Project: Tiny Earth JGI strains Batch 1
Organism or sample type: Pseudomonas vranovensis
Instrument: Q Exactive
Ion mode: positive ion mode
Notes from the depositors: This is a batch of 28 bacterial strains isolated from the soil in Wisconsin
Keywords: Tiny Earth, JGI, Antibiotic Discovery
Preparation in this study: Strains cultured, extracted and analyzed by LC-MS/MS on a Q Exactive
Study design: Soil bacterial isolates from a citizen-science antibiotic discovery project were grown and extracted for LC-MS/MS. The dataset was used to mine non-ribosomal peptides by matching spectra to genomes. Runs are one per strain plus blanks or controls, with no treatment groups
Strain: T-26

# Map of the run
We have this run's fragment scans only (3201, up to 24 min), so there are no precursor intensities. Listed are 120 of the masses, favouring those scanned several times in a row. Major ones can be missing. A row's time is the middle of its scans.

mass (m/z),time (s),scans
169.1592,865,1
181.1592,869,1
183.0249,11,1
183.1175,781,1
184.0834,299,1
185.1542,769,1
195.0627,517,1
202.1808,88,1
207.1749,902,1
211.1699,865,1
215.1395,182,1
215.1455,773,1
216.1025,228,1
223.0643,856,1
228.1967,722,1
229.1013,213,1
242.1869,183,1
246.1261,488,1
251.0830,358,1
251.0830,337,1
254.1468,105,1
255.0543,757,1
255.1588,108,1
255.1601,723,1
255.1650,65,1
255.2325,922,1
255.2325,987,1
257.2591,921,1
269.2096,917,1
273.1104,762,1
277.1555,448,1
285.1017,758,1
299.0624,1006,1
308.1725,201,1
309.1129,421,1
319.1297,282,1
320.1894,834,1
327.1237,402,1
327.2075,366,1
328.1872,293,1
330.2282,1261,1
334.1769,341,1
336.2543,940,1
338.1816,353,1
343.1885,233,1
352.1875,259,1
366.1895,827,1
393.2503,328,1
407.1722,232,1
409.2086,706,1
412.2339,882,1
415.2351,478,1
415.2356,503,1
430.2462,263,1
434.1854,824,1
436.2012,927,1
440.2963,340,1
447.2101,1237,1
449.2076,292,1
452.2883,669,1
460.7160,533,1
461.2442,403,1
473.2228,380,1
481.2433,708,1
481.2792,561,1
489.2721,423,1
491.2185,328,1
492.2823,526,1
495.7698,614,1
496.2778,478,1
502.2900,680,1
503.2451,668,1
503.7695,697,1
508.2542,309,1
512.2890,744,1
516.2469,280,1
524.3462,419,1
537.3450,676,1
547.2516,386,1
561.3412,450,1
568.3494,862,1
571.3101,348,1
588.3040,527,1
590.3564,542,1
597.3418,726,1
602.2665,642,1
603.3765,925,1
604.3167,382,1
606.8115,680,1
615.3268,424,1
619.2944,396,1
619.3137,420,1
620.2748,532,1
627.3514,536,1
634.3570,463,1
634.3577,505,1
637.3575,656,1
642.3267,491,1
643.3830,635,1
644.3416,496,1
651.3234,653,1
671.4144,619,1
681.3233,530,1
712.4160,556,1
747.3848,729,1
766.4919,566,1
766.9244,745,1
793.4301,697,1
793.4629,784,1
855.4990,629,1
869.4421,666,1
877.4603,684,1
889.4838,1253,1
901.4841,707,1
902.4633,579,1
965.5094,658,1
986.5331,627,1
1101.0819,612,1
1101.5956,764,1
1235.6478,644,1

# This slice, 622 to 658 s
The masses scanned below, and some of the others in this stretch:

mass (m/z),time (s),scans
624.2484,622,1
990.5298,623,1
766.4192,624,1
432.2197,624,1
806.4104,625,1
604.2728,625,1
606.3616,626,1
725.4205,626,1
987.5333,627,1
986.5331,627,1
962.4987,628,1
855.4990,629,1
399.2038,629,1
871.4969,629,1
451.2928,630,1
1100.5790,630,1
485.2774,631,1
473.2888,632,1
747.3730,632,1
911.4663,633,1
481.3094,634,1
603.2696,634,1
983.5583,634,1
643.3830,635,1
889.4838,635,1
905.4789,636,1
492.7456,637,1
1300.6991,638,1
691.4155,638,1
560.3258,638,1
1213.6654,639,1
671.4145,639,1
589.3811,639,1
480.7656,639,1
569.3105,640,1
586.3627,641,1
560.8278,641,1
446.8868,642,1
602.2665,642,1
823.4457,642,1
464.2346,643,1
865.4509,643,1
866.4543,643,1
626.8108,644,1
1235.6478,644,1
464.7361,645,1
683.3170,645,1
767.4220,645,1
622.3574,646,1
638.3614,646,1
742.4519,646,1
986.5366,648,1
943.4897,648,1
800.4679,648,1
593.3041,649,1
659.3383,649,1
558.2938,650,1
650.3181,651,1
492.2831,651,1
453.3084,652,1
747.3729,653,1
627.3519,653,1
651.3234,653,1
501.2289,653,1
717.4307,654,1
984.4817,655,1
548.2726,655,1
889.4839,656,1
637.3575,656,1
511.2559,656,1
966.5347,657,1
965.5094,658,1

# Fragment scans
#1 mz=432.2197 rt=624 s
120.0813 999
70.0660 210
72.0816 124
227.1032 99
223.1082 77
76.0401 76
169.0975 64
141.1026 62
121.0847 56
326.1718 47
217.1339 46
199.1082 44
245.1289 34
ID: By mass alone: 169.0975 C8H13N2O2+, 141.1026 C7H13N2O+, 120.0813 C8H10N+. Commonly read as 120.0813 (phenylalanine immonium), though other structures fit.

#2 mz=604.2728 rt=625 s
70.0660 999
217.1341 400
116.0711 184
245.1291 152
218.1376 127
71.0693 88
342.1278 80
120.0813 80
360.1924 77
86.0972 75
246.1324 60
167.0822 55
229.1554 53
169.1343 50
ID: Ion formula probably C29H40N5O7S+. What was isolated is the M+2 isotope of that ion.

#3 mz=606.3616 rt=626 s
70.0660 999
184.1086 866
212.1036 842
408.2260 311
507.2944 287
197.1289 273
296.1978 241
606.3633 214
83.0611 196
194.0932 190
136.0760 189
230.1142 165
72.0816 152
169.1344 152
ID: By mass alone: 169.1344 C9H17N2O+, 136.0760 C8H10NO+, 83.0611 C4H7N2+. Commonly read as 136.0760 (tyrosine immonium), though other structures fit.

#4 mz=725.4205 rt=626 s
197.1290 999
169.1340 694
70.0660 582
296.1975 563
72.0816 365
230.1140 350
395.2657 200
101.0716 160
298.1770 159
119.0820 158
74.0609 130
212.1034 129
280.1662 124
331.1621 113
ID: Likely formula C33H56N8O10 ([M+H]+, ion C33H57N8O10+). Likely class: Carboxylic acids and derivatives.
Annotated peaks: 331.1621: C13H23N4O6+; 298.1770: C14H24N3O4+; 296.1975: C15H26N3O3+; 280.1662: C14H22N3O3+; 230.1140: C9H16N3O4+; 212.1034: C9H14N3O3+; 197.1290: C10H17N2O2+; 169.1340: C9H17N2O+; 119.0820: C4H11N2O2+; 101.0716: C4H9N2O+; 74.0609: C3H8NO+; 72.0816: C4H10N+; 70.0660: C4H8N+

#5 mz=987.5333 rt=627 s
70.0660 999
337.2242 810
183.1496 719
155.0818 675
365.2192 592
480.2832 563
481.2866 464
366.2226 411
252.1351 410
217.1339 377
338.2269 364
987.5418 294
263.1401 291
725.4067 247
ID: By mass alone: 155.0818 C7H11N2O2+.

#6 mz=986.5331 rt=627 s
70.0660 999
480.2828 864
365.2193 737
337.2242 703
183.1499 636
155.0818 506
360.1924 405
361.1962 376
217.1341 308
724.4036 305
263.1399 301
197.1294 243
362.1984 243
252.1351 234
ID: Likely formula C51H71N9O11 ([M+H]+, ion C51H72N9O11+).
Annotated peaks: 360.1924: C19H26N3O4+; 263.1399: C14H19N2O3+; 252.1351: C12H18N3O3+; 217.1341: C13H17N2O+; 197.1294: C10H17N2O2+; 183.1499: C10H19N2O+; 155.0818: C7H11N2O2+; 70.0660: C4H8N+

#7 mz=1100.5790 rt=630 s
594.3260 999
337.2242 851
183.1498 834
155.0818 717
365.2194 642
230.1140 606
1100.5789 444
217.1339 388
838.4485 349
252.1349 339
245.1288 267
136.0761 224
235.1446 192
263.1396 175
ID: The ion is C55H78N11O13+.
Annotated peaks: 1100.5789: C55H78N11O13+ precursor; 838.4485: C41H60N9O10+; 263.1396: C14H19N2O3+; 252.1349: C12H18N3O3+; 245.1288: C14H17N2O2+; 235.1446: C13H19N2O2+; 230.1140: C9H16N3O4+; 217.1339: C13H17N2O+; 183.1498: C10H19N2O+; 155.0818: C7H11N2O2+; 136.0761: C8H10NO+

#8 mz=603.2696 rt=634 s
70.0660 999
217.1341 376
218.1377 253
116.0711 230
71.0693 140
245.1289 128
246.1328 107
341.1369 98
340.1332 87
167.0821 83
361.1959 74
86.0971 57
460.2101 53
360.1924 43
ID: Likely formula C29H39N5O7S ([M+H]+, ion C29H40N5O7S+). What was isolated is the M+1 isotope of that ion.

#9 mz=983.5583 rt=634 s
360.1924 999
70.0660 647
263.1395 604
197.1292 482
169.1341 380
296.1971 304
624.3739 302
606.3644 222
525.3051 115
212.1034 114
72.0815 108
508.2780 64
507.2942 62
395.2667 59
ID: Ion formula probably C48H75N10O12+.
Annotated peaks: 395.2667: C20H35N4O4+; 360.1924: C19H26N3O4+; 296.1971: C15H26N3O3+; 263.1395: C14H19N2O3+; 212.1034: C9H14N3O3+; 197.1292: C10H17N2O2+; 169.1341: C9H17N2O+; 72.0815: C4H10N+; 70.0660: C4H8N+

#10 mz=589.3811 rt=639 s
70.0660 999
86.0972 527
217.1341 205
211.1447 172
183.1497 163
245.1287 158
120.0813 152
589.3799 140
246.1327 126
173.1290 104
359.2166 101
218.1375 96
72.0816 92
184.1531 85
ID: Tentatively CCC(C)C(NC(=O)C1CCCN1C(=O)C(N)Cc1ccccc1)C(=O)NC(CC(C)C)C(=O)NC(C(=O)O)C(C)C or a related isomer (C31H49N5O6, [M+H]+). Likely class: Polypeptides. What was isolated is the M+1 isotope of that ion.

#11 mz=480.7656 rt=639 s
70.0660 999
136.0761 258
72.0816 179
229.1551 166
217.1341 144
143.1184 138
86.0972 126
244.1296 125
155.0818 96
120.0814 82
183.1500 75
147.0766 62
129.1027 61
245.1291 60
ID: By mass alone: 155.0818 C7H11N2O2+, 147.0766 C5H11N2O3+, 143.1184 C7H15N2O+, 136.0761 C8H10NO+, 129.1027 C6H13N2O+, 120.0814 C8H10N+, 86.0972 C5H12N+. Commonly read as 136.0761 (tyrosine immonium), though other structures fit.

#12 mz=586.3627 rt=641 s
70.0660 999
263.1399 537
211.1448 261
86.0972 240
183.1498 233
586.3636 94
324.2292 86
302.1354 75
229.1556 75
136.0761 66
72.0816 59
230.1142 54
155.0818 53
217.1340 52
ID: Likely formula C31H47N5O6 ([M+H]+, ion C31H48N5O6+).
Annotated peaks: 586.3636: C31H48N5O6+ precursor; 324.2292: C17H30N3O3+; 302.1354: C12H20N3O6+; 263.1399: C14H19N2O3+; 230.1142: C9H16N3O4+; 229.1556: C11H21N2O3+; 217.1340: C13H17N2O+; 211.1448: C11H19N2O2+; 183.1498: C10H19N2O+; 155.0818: C7H11N2O2+; 136.0761: C8H10NO+; 86.0972: C5H12N+; 72.0816: C4H10N+; 70.0660: C4H8N+
Candidates for C31H47N5O6 [M+H]+, with the chance of each: CC(C)CC(N)C(=O)N1CCCC1C(=O)NC(CC(C)C)C(=O)N1CCCC1C(=O)NC(Cc1ccccc1)C(=O)O (27%); CCC(C)C(NC(=O)C1CCCN1C(=O)C(N)CC(C)C)C(=O)N1CCCC1C(=O)NC(Cc1ccccc1)C(=O)O (in silico) (6%); CCC(C)C(N)C(=O)N1CCCC1C(=O)NC(CC(C)C)C(=O)N1CCCC1C(=O)NC(Cc1ccccc1)C(=O)O (in silico) (3%); something else (64%)

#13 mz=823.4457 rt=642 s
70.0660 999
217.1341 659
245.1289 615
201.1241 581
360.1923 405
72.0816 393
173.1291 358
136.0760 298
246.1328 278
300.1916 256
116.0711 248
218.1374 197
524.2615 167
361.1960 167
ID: By mass alone: 173.1291 C8H17N2O2+, 136.0760 C8H10NO+, 116.0711 C5H10NO2+. Commonly read as 136.0760 (tyrosine immonium), though other structures fit.

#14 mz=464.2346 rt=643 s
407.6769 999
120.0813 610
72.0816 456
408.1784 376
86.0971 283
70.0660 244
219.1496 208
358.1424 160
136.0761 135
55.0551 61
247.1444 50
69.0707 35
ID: By mass alone: 136.0761 C8H10NO+, 120.0813 C8H10N+, 86.0971 C5H12N+. Commonly read as 120.0813 (phenylalanine immonium), 86.0971 (leucine or isoleucine immonium), though other structures fit.

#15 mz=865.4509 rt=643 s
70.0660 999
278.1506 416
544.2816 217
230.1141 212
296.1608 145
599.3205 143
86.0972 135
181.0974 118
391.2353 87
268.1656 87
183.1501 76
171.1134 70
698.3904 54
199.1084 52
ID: Ion formula probably C40H65N8O11S+.
Annotated peaks: 391.2353: C20H31N4O4+; 296.1608: C14H22N3O4+; 278.1506: C14H20N3O3+; 268.1656: C13H22N3O3+; 230.1141: C9H16N3O4+; 183.1501: C10H19N2O+; 181.0974: C9H13N2O2+; 171.1134: C8H15N2O2+; 86.0972: C5H12N+; 70.0660: C4H8N+

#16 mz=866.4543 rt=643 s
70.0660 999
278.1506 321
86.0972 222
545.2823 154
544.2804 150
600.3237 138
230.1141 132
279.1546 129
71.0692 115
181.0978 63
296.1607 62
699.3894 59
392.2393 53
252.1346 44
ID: Ion formula probably C40H65N8O11S+. What was isolated is the M+1 isotope of that ion.

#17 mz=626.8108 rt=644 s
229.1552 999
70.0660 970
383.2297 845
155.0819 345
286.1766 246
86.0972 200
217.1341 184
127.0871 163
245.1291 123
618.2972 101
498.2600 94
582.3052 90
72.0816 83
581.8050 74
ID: By mass alone: 155.0819 C7H11N2O2+, 127.0871 C6H11N2O+, 86.0972 C5H12N+. Commonly read as 86.0972 (leucine or isoleucine immonium), though other structures fit.

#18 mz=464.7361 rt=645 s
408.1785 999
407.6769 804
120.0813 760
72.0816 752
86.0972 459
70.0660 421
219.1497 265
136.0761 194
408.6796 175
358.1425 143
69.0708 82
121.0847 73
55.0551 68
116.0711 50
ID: By mass alone: 136.0761 C8H10NO+, 120.0813 C8H10N+, 116.0711 C5H10NO2+, 86.0972 C5H12N+. Commonly read as 136.0761 (tyrosine immonium), 120.0813 (phenylalanine immonium), 86.0972 (leucine or isoleucine immonium), though other structures fit.

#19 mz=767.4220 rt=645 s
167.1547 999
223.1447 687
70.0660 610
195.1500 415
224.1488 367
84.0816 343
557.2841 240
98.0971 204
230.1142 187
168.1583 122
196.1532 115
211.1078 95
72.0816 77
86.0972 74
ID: By mass alone: 167.1547 C10H19N2+, 98.0971 C6H12N+.

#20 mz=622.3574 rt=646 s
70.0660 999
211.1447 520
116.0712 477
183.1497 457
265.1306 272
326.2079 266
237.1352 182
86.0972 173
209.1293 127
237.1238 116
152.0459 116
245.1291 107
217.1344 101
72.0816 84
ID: By mass alone: 152.0459 C6H6N3O2+, 116.0712 C5H10NO2+, 86.0972 C5H12N+. Commonly read as 86.0972 (leucine or isoleucine immonium), though other structures fit.

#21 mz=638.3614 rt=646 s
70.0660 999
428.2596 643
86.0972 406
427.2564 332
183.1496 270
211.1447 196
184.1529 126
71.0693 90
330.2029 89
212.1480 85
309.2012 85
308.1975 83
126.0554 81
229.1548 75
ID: By mass alone: 126.0554 C6H8NO2+, 86.0972 C5H12N+. Commonly read as 86.0972 (leucine or isoleucine immonium), though other structures fit.

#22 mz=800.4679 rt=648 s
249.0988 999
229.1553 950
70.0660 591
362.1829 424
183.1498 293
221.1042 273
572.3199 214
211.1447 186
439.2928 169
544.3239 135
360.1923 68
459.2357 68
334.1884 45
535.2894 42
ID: Ion formula probably C39H62N9O9+.
Annotated peaks: 572.3199: C28H42N7O6+; 535.2894: C25H39N6O7+; 360.1923: C19H26N3O4+; 334.1884: C16H24N5O3+; 249.0988: C11H13N4O3+; 229.1553: C11H21N2O3+; 221.1042: C10H13N4O2+; 211.1447: C11H19N2O2+; 183.1498: C10H19N2O+; 70.0660: C4H8N+

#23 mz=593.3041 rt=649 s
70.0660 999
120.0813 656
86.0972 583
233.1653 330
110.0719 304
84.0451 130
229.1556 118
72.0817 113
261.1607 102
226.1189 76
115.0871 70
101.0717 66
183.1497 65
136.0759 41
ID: By mass alone: 120.0813 C8H10N+, 115.0871 C5H11N2O+, 110.0719 C5H8N3+, 101.0717 C4H9N2O+, 86.0972 C5H12N+, 84.0451 C4H6NO+. Commonly read as 120.0813 (phenylalanine immonium), 110.0719 (histidine immonium), 86.0972 (leucine or isoleucine immonium), though other structures fit.

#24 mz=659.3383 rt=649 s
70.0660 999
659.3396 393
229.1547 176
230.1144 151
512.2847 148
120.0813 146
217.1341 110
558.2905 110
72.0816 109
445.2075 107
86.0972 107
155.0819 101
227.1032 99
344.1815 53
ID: Likely formula C30H48N6O9 ([M+Na]+, ion C30H48N6NaO9+). This ion alone may not settle the call.
Annotated peaks: 659.3396: C30H48N6NaO9+ precursor; 558.2905: C26H41N5NaO7+; 445.2075: C20H30N4NaO6+; 230.1144: C9H16N3O4+; 229.1547: C11H21N2O3+; 217.1341: C13H17N2O+; 155.0819: C7H11N2O2+; 120.0813: C8H10N+; 86.0972: C5H12N+; 72.0816: C4H10N+; 70.0660: C4H8N+

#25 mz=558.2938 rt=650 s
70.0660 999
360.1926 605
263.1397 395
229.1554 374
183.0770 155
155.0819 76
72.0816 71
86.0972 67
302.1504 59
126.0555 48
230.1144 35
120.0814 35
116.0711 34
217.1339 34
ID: Likely formula C28H39N5O7 ([M+H]+, ion C28H40N5O7+).
Annotated peaks: 360.1926: C19H26N3O4+; 302.1504: C16H20N3O3+; 263.1397: C14H19N2O3+; 229.1554: C11H21N2O3+; 183.0770: C8H11N2O3+; 155.0819: C7H11N2O2+; 126.0555: C6H8NO2+; 86.0972: C5H12N+; 72.0816: C4H10N+; 70.0660: C4H8N+

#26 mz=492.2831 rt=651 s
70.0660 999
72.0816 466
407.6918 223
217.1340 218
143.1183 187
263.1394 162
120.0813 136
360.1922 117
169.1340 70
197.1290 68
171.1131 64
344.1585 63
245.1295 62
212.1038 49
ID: Likely formula C24H34N4O6 ([M+NH4]+, ion C24H38N5O6+).
Annotated peaks: 360.1922: C19H26N3O4+; 344.1585: C13H22N5O6+; 263.1394: C14H19N2O3+; 245.1295: C14H17N2O2+; 217.1340: C13H17N2O+; 212.1038: C9H14N3O3+; 197.1290: C10H17N2O2+; 171.1131: C8H15N2O2+; 169.1340: C9H17N2O+; 143.1183: C7H15N2O+; 120.0813: C8H10N+; 72.0816: C4H10N+; 70.0660: C4H8N+

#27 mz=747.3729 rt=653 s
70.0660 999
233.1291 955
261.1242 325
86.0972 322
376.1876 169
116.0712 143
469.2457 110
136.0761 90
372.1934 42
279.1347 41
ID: Likely formula C39H50N6O9 ([M+H]+, ion C39H51N6O9+). Likely class: Polypeptides.
Annotated peaks: 376.1876: C19H26N3O5+; 372.1934: C20H26N3O4+; 279.1347: C14H19N2O4+; 261.1242: C14H17N2O3+; 233.1291: C13H17N2O2+; 136.0761: C8H10NO+; 116.0712: C5H10NO2+; 86.0972: C5H12N+; 70.0660: C4H8N+
Candidates for C39H50N6O9 [M+H]+, with the chance of each: CC(C)CC(NC(=O)C(Cc1ccccc1)NC(=O)C1CCC(=O)N1)C(=O)N1CCCC1C(=O)NC(Cc1ccc(O)cc1)C(=O)N1CCCC1C(=O)O (in silico) (10%); something else (90%)

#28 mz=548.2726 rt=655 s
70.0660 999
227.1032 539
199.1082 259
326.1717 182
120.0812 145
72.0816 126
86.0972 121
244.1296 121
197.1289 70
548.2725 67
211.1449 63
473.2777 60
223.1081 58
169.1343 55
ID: Likely formula C26H37N5O8 ([M+H]+, ion C26H38N5O8+). Likely class: Polypeptides.
Annotated peaks: 548.2725: C26H38N5O8+ precursor; 473.2777: C25H37N4O5+ (CHNO3 lost); 326.1717: C15H24N3O5+; 244.1296: C10H18N3O4+; 227.1032: C10H15N2O4+; 223.1081: C11H15N2O3+; 211.1449: C11H19N2O2+; 199.1082: C9H15N2O3+; 197.1289: C10H17N2O2+; 169.1343: C9H17N2O+; 120.0812: C8H10N+; 86.0972: C5H12N+; 72.0816: C4H10N+; 70.0660: C4H8N+
Candidates for C26H37N5O8 [M+H]+, with the chance of each: CC(C)C(NC(=O)C(CCC(=O)O)NC(=O)C1CCCN1)C(=O)NC(Cc1ccccc1)C(=O)NCC(=O)O (in silico) (15%); something else (85%)

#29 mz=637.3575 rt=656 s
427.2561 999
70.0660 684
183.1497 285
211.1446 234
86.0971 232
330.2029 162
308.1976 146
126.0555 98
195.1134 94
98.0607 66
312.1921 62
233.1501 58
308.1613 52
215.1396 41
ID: Likely formula C30H48N6O9 ([M+H]+, ion C30H49N6O9+). Likely class: Polypeptides.
Annotated peaks: 427.2561: C20H35N4O6+; 330.2029: C15H28N3O5+; 312.1921: C15H26N3O4+; 308.1976: C16H26N3O3+; 308.1613: C15H22N3O4+; 233.1501: C10H21N2O4+; 215.1396: C10H19N2O3+; 211.1446: C11H19N2O2+; 195.1134: C10H15N2O2+; 183.1497: C10H19N2O+; 126.0555: C6H8NO2+; 98.0607: C5H8NO+; 86.0971: C5H12N+; 70.0660: C4H8N+
Candidates for C30H48N6O9 [M+H]+, with the chance of each: CCC(C)C(NC(=O)C1CCCN1C(=O)C1CCCN1C(=O)C(NC(=O)C1CCC(=O)N1)C(C)C)C(=O)NC(C(=O)O)C(C)O (in silico) (7%); CC(C)CC(NC(=O)C1CCCN1C(=O)C1CCCN1C(=O)C(NC(=O)C1CCC(=O)N1)C(C)C)C(=O)NC(C(=O)O)C(C)O (in silico) (7%); something else (86%)

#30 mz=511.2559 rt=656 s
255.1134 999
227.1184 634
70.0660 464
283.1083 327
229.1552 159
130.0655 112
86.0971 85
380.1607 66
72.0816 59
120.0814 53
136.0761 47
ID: Likely formula C27H34N4O6 ([M+H]+, ion C27H35N4O6+).
Annotated peaks: 380.1607: C21H22N3O4+; 283.1083: C16H15N2O3+; 255.1134: C15H15N2O2+; 229.1552: C11H21N2O3+; 227.1184: C14H15N2O+; 136.0761: C8H10NO+; 130.0655: C9H8N+; 120.0814: C8H10N+; 86.0971: C5H12N+; 72.0816: C4H10N+; 70.0660: C4H8N+

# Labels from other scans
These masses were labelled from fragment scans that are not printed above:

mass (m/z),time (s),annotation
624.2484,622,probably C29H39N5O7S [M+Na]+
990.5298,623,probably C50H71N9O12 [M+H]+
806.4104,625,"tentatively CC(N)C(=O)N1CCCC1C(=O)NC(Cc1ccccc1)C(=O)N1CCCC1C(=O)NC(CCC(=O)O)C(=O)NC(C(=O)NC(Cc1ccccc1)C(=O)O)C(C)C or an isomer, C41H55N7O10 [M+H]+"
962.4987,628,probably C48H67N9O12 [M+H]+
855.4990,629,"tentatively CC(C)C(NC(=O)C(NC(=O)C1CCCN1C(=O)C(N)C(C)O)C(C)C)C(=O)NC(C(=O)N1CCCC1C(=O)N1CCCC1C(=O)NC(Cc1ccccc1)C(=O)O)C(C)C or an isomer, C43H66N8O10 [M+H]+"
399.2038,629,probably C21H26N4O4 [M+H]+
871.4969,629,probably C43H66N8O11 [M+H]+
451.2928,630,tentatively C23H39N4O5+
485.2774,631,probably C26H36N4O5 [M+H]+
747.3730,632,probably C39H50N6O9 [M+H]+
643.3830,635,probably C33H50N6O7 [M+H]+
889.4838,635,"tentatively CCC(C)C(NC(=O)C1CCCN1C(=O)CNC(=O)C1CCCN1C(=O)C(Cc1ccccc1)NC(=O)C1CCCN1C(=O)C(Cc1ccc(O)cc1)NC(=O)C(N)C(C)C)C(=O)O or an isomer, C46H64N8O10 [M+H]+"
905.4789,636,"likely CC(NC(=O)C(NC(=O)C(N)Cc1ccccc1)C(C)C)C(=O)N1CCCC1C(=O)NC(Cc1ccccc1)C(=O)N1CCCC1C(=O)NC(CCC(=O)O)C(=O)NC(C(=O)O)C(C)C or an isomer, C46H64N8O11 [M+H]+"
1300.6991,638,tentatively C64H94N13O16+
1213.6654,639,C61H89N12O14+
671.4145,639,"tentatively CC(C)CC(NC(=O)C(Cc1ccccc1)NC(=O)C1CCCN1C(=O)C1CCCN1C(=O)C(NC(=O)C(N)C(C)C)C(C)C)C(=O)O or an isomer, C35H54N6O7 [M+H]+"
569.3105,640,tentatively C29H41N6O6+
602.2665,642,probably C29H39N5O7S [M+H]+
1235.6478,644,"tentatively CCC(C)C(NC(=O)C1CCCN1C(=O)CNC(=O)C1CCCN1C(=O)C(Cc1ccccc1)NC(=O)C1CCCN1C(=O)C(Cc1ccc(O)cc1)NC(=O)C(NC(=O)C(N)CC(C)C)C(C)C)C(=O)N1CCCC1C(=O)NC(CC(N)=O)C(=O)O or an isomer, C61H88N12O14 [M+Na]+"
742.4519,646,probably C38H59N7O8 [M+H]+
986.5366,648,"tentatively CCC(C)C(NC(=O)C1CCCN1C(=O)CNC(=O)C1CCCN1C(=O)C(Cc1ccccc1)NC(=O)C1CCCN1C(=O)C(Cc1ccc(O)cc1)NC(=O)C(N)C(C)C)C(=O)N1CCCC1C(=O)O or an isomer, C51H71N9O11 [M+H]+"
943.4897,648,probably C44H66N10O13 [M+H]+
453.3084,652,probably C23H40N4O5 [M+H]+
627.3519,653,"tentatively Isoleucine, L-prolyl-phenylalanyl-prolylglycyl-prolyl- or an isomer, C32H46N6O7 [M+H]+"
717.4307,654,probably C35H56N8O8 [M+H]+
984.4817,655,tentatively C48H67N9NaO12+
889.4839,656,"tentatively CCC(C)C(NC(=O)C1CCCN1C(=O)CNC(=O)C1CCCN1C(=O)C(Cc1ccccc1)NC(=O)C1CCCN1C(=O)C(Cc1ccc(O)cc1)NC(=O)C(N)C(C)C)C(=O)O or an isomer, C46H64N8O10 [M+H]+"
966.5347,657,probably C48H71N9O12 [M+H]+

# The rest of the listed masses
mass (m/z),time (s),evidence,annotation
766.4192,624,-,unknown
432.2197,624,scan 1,unknown
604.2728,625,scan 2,perhaps an isotope peak of C29H40N5O7S+
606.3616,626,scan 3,unknown
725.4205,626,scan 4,probably C33H56N8O10 [M+H]+
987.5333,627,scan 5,unknown
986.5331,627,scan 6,probably C51H71N9O11 [M+H]+
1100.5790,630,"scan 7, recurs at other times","C55H78N11O13+ (perhaps background, or a peak's tail)"
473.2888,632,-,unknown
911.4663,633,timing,probably [M+Na]+ of the molecule that gives 889.4838 (C46H64N8O10)
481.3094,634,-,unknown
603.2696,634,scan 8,perhaps an isotope peak of C29H40N5O7S+
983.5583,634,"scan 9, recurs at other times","tentatively C48H75N10O12+ (perhaps background, or a peak's tail)"
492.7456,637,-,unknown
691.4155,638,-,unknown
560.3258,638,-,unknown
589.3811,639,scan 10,perhaps an isotope peak of C31H50N5O6+
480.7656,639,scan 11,unknown
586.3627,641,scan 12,probably C31H47N5O6 [M+H]+
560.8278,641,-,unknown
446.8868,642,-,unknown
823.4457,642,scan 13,unknown
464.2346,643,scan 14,unknown
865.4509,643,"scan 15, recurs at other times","tentatively C40H65N8O11S+ (perhaps background, or a peak's tail)"
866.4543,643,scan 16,perhaps an isotope peak of C40H65N8O11S+
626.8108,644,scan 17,unknown
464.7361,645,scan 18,unknown
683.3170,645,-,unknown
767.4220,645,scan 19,unknown
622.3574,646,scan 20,unknown
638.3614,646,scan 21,unknown
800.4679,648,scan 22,tentatively C39H62N9O9+
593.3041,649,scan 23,unknown
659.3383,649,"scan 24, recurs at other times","probably C30H48N6O9 [M+Na]+ (perhaps background, or a peak's tail)"
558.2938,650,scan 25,probably C28H39N5O7 [M+H]+
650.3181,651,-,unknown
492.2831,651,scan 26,probably C24H34N4O6 [M+NH4]+
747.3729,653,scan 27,probably C39H50N6O9 [M+H]+
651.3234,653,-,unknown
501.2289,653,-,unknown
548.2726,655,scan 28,probably C26H37N5O8 [M+H]+
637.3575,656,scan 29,probably C30H48N6O9 [M+H]+
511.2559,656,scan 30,probably C27H34N4O6 [M+H]+
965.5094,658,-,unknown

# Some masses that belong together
- At 635 s, 2 masses probably come from one molecule, tentatively CCC(C)C(NC(=O)C1CCCN1C(=O)CNC(=O)C1CCCN1C(=O)C(Cc1ccccc1)NC(=O)C1CCCN1C(=O)C(Cc1ccc(O)cc1)NC(=O)C(N)C(C)C)C(=O)O or an isomer (C46H64N8O10): 889.4838 [M+H]+ and 911.4663 [M+Na]+.